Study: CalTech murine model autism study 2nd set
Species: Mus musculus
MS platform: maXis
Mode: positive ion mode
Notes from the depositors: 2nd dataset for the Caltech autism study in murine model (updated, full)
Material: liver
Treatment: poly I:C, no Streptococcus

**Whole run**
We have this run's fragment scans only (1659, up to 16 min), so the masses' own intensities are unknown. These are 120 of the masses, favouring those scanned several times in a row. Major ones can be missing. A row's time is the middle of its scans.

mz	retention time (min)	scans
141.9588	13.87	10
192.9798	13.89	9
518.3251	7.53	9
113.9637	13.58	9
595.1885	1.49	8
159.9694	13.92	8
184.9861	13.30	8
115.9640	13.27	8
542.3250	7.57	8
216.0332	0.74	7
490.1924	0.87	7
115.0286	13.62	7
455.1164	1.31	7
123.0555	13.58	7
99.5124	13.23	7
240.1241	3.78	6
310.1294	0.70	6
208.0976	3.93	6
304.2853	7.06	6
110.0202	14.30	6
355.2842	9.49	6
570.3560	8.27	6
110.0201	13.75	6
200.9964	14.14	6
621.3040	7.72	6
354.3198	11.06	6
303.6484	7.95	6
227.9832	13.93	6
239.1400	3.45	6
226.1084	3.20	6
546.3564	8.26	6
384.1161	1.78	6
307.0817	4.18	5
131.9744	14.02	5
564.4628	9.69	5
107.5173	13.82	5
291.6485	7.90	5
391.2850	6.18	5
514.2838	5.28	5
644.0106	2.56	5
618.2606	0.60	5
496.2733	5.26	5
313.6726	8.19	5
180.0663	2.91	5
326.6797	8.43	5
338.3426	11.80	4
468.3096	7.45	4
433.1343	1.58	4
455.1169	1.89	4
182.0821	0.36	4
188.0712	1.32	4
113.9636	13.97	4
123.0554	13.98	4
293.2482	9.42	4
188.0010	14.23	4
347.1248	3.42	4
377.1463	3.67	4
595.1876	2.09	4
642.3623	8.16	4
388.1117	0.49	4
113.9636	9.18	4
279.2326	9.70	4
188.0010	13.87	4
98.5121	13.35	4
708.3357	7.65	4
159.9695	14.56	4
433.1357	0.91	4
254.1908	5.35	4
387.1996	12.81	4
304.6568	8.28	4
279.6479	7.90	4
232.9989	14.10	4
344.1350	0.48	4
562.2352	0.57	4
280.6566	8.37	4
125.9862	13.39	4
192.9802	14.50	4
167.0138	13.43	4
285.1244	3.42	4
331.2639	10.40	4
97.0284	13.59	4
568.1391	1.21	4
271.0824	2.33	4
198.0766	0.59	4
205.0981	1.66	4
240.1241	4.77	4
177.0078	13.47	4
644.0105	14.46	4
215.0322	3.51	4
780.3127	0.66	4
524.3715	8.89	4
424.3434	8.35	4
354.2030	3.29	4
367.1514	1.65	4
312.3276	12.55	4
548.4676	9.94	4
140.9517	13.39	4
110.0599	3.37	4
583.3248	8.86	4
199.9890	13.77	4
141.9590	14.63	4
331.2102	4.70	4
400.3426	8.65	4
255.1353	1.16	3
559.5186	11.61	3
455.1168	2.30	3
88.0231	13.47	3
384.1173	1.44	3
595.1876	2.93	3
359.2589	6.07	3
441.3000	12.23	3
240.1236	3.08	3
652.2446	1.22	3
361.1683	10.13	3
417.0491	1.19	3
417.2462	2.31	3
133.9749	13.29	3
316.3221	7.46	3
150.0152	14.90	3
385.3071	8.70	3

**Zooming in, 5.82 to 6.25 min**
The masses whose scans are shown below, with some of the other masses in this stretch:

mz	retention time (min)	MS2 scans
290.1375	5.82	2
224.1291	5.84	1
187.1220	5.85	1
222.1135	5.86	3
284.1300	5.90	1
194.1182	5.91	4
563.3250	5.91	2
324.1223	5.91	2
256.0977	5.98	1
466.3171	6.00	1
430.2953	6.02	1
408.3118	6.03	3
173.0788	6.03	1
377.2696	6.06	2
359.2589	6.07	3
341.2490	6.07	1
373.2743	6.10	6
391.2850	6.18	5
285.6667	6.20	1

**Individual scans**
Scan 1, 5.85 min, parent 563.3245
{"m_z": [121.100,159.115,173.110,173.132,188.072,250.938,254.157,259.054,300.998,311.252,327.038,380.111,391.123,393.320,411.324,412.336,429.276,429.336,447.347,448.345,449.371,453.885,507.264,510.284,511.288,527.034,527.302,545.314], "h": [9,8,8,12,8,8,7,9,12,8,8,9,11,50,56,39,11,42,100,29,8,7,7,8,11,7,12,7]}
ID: Best ion formula, uncertain: C28H51O9S+.

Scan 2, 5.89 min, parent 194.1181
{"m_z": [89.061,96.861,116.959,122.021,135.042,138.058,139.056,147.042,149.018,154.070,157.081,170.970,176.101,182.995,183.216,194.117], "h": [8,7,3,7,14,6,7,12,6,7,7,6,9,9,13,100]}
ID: Best ion formula, uncertain: C11H16NO2+.

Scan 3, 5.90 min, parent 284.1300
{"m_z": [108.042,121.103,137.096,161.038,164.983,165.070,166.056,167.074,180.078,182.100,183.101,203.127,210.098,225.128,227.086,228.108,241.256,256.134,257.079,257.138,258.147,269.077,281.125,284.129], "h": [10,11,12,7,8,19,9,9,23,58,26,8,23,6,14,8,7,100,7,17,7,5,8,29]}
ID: Likely formula C17H17NO3 ([M+H]+, ion C17H18NO3+). A better scan would help confirm this. Confidence 0.76.
Fragment ions: 121.103 C9H13+; 137.096 C9H13O+; 165.070 C13H9+; 225.128 C16H17O+ loss of CHNO2; 256.134 C16H18NO2+ loss of CO; 284.129 C17H18NO3+ (precursor)
Structure candidates for C17H19NO4 [M+H-H2O]+, most likely first: COC(=O)C1=C(C)NC(C)=C(C(=O)OC)C1c1ccccc1, p=0.12; something else, p=0.88

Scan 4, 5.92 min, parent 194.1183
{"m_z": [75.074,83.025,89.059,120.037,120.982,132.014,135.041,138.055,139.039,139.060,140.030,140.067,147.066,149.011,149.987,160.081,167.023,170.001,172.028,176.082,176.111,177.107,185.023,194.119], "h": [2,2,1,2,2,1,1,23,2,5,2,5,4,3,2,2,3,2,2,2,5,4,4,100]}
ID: Likely formula C11H15NO2 ([M+H]+, ion C11H16NO2+).

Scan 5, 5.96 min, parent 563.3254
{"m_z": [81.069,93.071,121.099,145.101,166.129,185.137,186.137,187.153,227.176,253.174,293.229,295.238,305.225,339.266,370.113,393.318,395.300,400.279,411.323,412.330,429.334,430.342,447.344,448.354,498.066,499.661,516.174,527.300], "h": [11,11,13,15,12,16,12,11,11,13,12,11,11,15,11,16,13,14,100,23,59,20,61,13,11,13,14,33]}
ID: The ion is C28H51O9S+. Some main peaks are unassigned, so the spectrum may be mixed.

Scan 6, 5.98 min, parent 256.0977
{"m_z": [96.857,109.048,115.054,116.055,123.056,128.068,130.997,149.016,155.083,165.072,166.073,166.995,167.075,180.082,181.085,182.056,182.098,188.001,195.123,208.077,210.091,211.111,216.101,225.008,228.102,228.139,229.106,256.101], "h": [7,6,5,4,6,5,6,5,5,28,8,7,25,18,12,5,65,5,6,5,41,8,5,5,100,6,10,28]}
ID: Likely formula C15H13NO3 ([M+H]+, ion C15H14NO3+). A better scan would help confirm this. Confidence 0.79.
Fragment ions: 115.054 C9H7+; 180.082 C13H10N+ loss of C2H4O3; 182.098 C13H12N+ loss of C2H2O3; 208.077 C14H10NO+ loss of CH4O2; 210.091 C14H12NO+ loss of CH2O2; 228.102 C14H14NO2+ loss of CO

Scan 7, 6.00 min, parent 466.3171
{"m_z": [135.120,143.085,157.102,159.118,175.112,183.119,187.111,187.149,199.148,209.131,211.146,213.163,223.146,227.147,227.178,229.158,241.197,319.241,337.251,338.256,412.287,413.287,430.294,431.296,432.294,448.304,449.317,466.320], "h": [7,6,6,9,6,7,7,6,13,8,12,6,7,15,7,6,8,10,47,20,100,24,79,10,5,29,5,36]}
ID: C26H43NO6, seen as [M+H]+. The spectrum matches glycocholic acid, C1(O)CC2CC(O)CCC2(C)C2CC(O)C3(C)C(C(C)CCC(=O)NCC(=O)O)CCC3C12 (MSI level 2).
Fragment ions: 157.102 C12H13+; 159.118 C12H15+; 183.119 C14H15+; 187.149 C14H19+; 199.148 C15H19+; 213.163 C16H21+; 227.178 C17H23+; 229.158 C16H21O+; 241.197 C18H25+; 319.241 C24H31+; 337.251 C24H33O+; 412.287 C26H38NO3+ loss of 3 H2O; 430.294 C26H40NO4+ loss of 2 H2O; 448.304 C26H42NO5+ loss of H2O; 466.320 C26H44NO6+ (precursor)

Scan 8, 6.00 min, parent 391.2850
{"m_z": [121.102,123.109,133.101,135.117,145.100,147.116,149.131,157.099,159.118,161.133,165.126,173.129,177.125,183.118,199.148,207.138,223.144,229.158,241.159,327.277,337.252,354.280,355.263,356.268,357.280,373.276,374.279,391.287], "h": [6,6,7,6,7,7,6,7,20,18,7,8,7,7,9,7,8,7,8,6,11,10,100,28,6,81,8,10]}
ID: Tentatively 3a,7k-chenodeoxy-cholic-acid, CC(CCC(=O)O)C1CCC2C3C(=O)CC4CC(O)CCC4(C)C3CCC12C or a related isomer (C24H38O4, [M+H]+). Confidence 0.64. Likely class: Steroids and steroid derivatives.
Fragment ions: 121.102 C9H13+; 133.101 C10H13+; 135.117 C10H15+; 145.100 C11H13+; 147.116 C11H15+; 159.118 C12H15+; 161.133 C12H17+; 183.118 C14H15+; 199.148 C15H19+; 207.138 C13H19O2+; 229.158 C16H21O+; 337.252 C24H33O+ loss of 3 H2O; 355.263 C24H35O2+ loss of 2 H2O; 373.276 C24H37O3+ loss of H2O; 391.287 C24H39O4+ (precursor)
Structure candidates, most likely first: 3a,7k-chenodeoxy-cholic-acid, CC(CCC(=O)O)C1CCC2C3C(=O)CC4CC(O)CCC4(C)C3CCC12C as [M+H]+, p=0.17; 3beta-Hydroxy-11-oxo-5beta-cholan-24-oic Acid, CC(CCC(=O)O)C1CCC2C3CCC4CC(O)CCC4(C)C3C(=O)CC12C as [M+H]+, p=0.09; CC(CCC(=O)O)C1CCC2C3CC(=O)C4CC(O)CCC4(C)C3CCC12C as [M+H]+, p=0.08; 6a,12a-Dihydroxylithocholic acid, CC(CCC(=O)O)C1CCC2C3CC(O)C4CC(O)CCC4(C)C3CC(O)C12C as [M+H-H2O]+, p=0.05; CC(CCC(=O)O)C1CCC2C3CCC4CCCCC4(C)C3C(=O)C(O)C12C as [M+H]+, p=0.03; something else, p=0.58

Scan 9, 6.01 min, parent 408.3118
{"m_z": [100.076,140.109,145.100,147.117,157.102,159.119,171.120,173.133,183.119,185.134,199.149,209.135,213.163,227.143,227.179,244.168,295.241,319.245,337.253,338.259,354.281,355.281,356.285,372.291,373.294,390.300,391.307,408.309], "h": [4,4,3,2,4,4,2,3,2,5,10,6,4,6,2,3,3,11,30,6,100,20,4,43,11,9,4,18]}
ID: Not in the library, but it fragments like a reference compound (CC(CCC(=O)OCCN)C1CCC2C3C(O)CC4CC(O)CCC4(C)C3CC(O)C12C) offset by -44.0262 = -C2H4O. 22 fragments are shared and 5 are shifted. Formula C24H41NO4, [M+H]+. The link is tentative.
Fragment ions: 100.076 C5H10NO+; 147.117 C11H15+; 157.102 C12H13+; 173.133 C13H17+; 183.119 C14H15+; 185.134 C14H17+; 199.149 C15H19+; 209.135 C16H17+; 213.163 C16H21+; 295.241 C22H31+; 319.245 C24H31+; 337.253 C24H33O+; 354.281 C24H36NO+ loss of 3 H2O; 372.291 C24H38NO2+ loss of 2 H2O; 390.300 C24H40NO3+ loss of H2O; 408.309 C24H42NO4+ (precursor)

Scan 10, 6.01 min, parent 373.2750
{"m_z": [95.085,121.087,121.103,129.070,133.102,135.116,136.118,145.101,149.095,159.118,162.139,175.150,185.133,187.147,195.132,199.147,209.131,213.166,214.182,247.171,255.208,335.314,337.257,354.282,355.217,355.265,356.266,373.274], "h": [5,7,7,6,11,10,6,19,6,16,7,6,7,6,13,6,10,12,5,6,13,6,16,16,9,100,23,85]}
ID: Elutes with scan 8, and the two masses fit one molecule, C24H38O4, as [M+H]+ there and [M+H-H2O]+ here. That would make the ion C24H37O3+.
Fragment ions: 95.085 C7H11+; 121.087 C5H13O3+; 129.070 C10H9+; 133.102 C10H13+; 135.116 C10H15+; 145.101 C11H13+; 159.118 C12H15+; 185.133 C14H17+; 187.147 C14H19+; 247.171 C16H23O2+; 355.265 C24H35O2+ loss of H2O; 373.274 C24H37O3+ (precursor)

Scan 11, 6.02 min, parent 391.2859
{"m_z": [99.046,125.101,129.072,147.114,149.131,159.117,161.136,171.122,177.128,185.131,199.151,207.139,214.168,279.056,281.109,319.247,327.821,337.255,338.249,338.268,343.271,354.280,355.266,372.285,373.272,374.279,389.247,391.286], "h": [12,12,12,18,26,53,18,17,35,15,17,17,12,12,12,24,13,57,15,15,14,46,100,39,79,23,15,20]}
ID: The ion is C24H39O4+.

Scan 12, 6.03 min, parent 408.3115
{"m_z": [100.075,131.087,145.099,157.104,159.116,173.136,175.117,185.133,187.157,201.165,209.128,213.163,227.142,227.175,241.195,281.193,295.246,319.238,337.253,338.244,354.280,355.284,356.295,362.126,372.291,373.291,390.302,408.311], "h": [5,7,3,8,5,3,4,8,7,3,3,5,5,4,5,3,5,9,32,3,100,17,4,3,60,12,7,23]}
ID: Likely formula C24H41NO4 ([M+H]+, ion C24H42NO4+). Confidence 0.94.
Fragment ions: 100.075 C5H10NO+; 131.087 C10H11+; 159.116 C12H15+; 185.133 C14H17+; 213.163 C16H21+; 337.253 C24H33O+; 354.280 C24H36NO+ loss of 3 H2O; 372.291 C24H38NO2+ loss of 2 H2O; 390.302 C24H40NO3+ loss of H2O; 408.311 C24H42NO4+ (precursor)
Structure candidates for C24H41NO4 [M+H]+, most likely first: CC(CCC(N)=O)C1CCC2C3C(O)CC4CC(O)CCC4(C)C3CC(O)C12C, p=0.49; CC(CCC(=O)O)C1CCC2C3C(O)CC4CC(N)CCC4(C)C3CC(O)C12C, p=0.06; CC(CCC(N)=O)C1CCC2C3C(O)C(O)C4CC(O)CCC4(C)C3CCC12C (in silico), p=0.03; something else, p=0.42

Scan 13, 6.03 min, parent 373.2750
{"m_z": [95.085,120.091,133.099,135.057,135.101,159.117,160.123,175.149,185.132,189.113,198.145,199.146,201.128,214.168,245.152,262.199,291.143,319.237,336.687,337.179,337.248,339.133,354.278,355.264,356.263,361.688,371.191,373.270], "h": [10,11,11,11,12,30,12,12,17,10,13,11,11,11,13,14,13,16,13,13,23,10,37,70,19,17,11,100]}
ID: Appears at about the same time as scan 8, and together they fit one molecule, C24H38O4, as [M+H]+ there and [M+H-H2O]+ here. From this scan alone: Neutral losses: H2O to 355.264. By mass alone: 159.117 C12H15+, 135.101 C6H15O3+. No formula scored well. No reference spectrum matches.

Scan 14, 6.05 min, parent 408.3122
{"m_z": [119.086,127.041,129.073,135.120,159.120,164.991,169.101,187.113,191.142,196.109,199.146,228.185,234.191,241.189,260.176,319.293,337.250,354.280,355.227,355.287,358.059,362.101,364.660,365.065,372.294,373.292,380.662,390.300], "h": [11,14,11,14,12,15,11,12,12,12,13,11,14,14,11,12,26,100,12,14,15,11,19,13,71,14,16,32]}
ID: Likely formula C24H41NO4 ([M+H]+, ion C24H42NO4+).

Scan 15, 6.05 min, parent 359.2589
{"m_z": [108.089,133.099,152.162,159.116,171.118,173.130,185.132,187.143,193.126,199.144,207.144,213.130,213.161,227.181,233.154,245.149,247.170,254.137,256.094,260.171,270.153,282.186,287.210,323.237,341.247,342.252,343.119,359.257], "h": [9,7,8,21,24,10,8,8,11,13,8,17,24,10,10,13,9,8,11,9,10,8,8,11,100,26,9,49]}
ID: The ion is C23H35O3+. Confidence 1.00.
Fragment ions: 171.118 C13H15+; 185.132 C14H17+; 227.181 C17H23+; 233.154 C15H21O2+; 247.170 C16H23O2+; 323.237 C23H31O+ loss of 2 H2O; 341.247 C23H33O2+ loss of H2O; 359.257 C23H35O3+ (precursor)
Structure candidates for C23H38O5 [M+H-2H2O]+, most likely first: Norcholic acid, CC(CC(=O)O)C1CCC2C3C(O)CC4CC(O)CCC4(C)C3CC(O)C12C, p=0.10; something else, p=0.90

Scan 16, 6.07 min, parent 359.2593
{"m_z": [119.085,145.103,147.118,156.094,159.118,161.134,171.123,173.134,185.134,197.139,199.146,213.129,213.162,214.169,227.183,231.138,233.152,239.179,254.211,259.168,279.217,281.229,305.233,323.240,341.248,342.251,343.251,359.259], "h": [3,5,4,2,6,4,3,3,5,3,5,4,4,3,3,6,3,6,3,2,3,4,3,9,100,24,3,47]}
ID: The ion is C23H35O3+. Confidence 1.00.
Fragment ions: 145.103 C11H13+; 159.118 C12H15+; 185.134 C14H17+; 213.129 C15H17O+; 231.138 C15H19O2+; 239.179 C18H23+; 323.240 C23H31O+ loss of 2 H2O; 341.248 C23H33O2+ loss of H2O; 359.259 C23H35O3+ (precursor)

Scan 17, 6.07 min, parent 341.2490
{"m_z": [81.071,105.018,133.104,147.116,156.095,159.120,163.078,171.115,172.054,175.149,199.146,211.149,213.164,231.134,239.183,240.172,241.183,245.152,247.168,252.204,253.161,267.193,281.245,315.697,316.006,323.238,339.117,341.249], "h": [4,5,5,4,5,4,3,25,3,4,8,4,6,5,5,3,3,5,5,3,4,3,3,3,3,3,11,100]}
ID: Best ion formula, uncertain: C23H33O2+.

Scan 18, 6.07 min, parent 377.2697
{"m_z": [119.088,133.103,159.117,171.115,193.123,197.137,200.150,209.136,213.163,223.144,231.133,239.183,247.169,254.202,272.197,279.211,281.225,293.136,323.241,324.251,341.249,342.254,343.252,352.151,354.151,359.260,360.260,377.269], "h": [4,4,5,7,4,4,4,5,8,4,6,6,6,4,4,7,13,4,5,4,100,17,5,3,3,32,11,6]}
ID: The ion is C23H37O4+. Confidence 0.99. Likely class: Steroids and steroid derivatives.
Fragment ions: 159.117 C12H15+; 213.163 C16H21+; 247.169 C16H23O2+; 279.211 C21H27+; 281.225 C21H29+; 341.249 C23H33O2+ loss of 2 H2O; 359.260 C23H35O3+ loss of H2O; 377.269 C23H37O4+ (precursor)

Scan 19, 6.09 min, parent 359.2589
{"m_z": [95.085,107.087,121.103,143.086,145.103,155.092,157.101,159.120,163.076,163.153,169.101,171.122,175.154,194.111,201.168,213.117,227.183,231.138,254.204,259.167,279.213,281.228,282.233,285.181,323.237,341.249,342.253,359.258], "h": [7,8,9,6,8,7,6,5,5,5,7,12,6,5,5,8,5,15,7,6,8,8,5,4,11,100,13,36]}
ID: The ion is C23H35O3+. Confidence 0.99.
Fragment ions: 95.085 C7H11+; 107.087 C8H11+; 143.086 C11H11+; 145.103 C11H13+; 157.101 C12H13+; 163.076 C10H11O2+; 169.101 C13H13+; 231.138 C15H19O2+; 279.213 C21H27+; 281.228 C21H29+ loss of C2H6O3; 323.237 C23H31O+ loss of 2 H2O; 341.249 C23H33O2+ loss of H2O; 359.258 C23H35O3+ (precursor)

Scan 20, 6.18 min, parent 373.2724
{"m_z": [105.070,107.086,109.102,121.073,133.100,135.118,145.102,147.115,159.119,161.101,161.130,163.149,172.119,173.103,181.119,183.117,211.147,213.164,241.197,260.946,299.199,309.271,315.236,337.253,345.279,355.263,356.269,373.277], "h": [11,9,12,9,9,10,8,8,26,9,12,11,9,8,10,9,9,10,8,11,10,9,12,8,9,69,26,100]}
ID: Appears at about the same time as scan 8, and together they fit one molecule, C24H38O4, as [M+H]+ there and [M+H-H2O]+ here. So this ion is probably C24H37O3+.

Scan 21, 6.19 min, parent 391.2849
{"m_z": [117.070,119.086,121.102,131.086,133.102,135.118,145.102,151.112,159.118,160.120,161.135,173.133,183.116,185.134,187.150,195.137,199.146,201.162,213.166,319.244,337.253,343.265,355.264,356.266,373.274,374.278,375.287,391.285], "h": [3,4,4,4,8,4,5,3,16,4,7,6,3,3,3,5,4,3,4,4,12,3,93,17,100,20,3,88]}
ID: The ion is C24H39O4+. Confidence 1.00.
Fragment ions: 119.086 C9H11+; 121.102 C9H13+; 133.102 C10H13+; 135.118 C10H15+; 145.102 C11H13+; 159.118 C12H15+; 173.133 C13H17+; 213.166 C16H21+; 319.244 C24H31+; 337.253 C24H33O+ loss of 3 H2O; 355.264 C24H35O2+ loss of 2 H2O; 373.274 C24H37O3+ loss of H2O; 391.285 C24H39O4+ (precursor)

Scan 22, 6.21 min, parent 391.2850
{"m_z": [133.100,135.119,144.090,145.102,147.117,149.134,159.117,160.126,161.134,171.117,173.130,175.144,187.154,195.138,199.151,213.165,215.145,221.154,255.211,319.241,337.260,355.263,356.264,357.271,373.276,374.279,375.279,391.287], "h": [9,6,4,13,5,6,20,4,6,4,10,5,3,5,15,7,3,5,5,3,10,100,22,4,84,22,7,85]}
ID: The ion is C24H39O4+. Confidence 1.00. Likely class: Steroids and steroid derivatives.
Fragment ions: 145.102 C11H13+; 147.117 C11H15+; 159.117 C12H15+; 171.117 C13H15+; 195.138 C12H19O2+; 213.165 C16H21+; 221.154 C14H21O2+; 255.211 C19H27+; 355.263 C24H35O2+ loss of 2 H2O; 373.276 C24H37O3+ loss of H2O; 391.287 C24H39O4+ (precursor)
Structure candidates, most likely first: 3beta-Hydroxy-11-oxo-5beta-cholan-24-oic Acid, CC(CCC(=O)O)C1CCC2C3CCC4CC(O)CCC4(C)C3C(=O)CC12C as [M+H]+, p=0.06; cholic acid, CC(CCC(=O)O)C1CCC2C3C(O)CC4CC(O)CCC4(C)C3CC(O)C12C as [M+H-H2O]+, p=0.04; 3a,7k-chenodeoxy-cholic-acid, CC(CCC(=O)O)C1CCC2C3C(=O)CC4CC(O)CCC4(C)C3CCC12C as [M+H]+, p=0.04; something else, p=0.86

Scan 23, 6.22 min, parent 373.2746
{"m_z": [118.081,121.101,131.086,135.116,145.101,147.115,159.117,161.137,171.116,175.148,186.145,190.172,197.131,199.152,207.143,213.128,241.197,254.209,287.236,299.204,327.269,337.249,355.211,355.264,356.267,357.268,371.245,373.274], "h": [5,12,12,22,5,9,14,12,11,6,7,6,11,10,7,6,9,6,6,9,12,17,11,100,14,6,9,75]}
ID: This mass peaks at the same time as that of scan 8, and the two masses fit one molecule, C24H38O4, as [M+H]+ there and [M+H-H2O]+ here. The ion is then C24H37O3+.
Fragment ions: 121.101 C9H13+; 131.086 C10H11+; 135.116 C10H15+; 145.101 C11H13+; 159.117 C12H15+; 171.116 C13H15+; 175.148 C13H19+; 213.128 C15H17O+; 241.197 C18H25+; 287.236 C20H31O+ loss of C4H6O2; 299.204 C20H27O2+ loss of C4H10O; 327.269 C23H35O+ loss of CH2O2; 355.264 C24H35O2+ loss of H2O; 373.274 C24H37O3+ (precursor)

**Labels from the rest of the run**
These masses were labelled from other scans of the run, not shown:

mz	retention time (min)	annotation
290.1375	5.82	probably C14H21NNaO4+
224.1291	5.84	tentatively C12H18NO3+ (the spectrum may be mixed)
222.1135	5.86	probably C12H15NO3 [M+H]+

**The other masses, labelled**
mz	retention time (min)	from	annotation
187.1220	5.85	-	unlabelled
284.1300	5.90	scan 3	probably C17H17NO3 [M+H]+
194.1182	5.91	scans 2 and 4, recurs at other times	probably C11H15NO2 [M+H]+ (perhaps background, or a peak's tail)
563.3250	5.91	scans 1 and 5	tentatively C28H51O9S+
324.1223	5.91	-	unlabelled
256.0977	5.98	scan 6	probably C15H13NO3 [M+H]+
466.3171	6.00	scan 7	putatively glycocholic acid, C26H43NO6 [M+H]+
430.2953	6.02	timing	probably [M+H-2H2O]+ of the molecule that gives 466.3171 (putatively glycocholic acid)
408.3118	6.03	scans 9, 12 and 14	probably C24H41NO4 [M+H]+
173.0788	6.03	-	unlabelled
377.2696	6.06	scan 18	C23H37O4+
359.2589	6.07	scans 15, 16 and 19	C23H35O3+
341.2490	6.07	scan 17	tentatively C23H33O2+
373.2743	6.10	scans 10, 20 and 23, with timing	probably [M+H-H2O]+ of the molecule that gives 391.2850 (tentatively 3a,7k-chenodeoxy-cholic-acid or an isomer)
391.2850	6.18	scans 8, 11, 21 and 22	tentatively 3a,7k-chenodeoxy-cholic-acid or an isomer, C24H38O4 [M+H]+
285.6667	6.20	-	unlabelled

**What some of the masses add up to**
- At 6.00 min, 2 masses probably come from one molecule, putatively glycocholic acid (C26H43NO6): 466.3171 [M+H]+ and 430.2953 [M+H-2H2O]+.
- At 6.18 min, 2 masses probably come from one molecule, tentatively 3a,7k-chenodeoxy-cholic-acid or an isomer (C24H38O4): 391.2850 [M+H]+ and 373.2743 [M+H-H2O]+.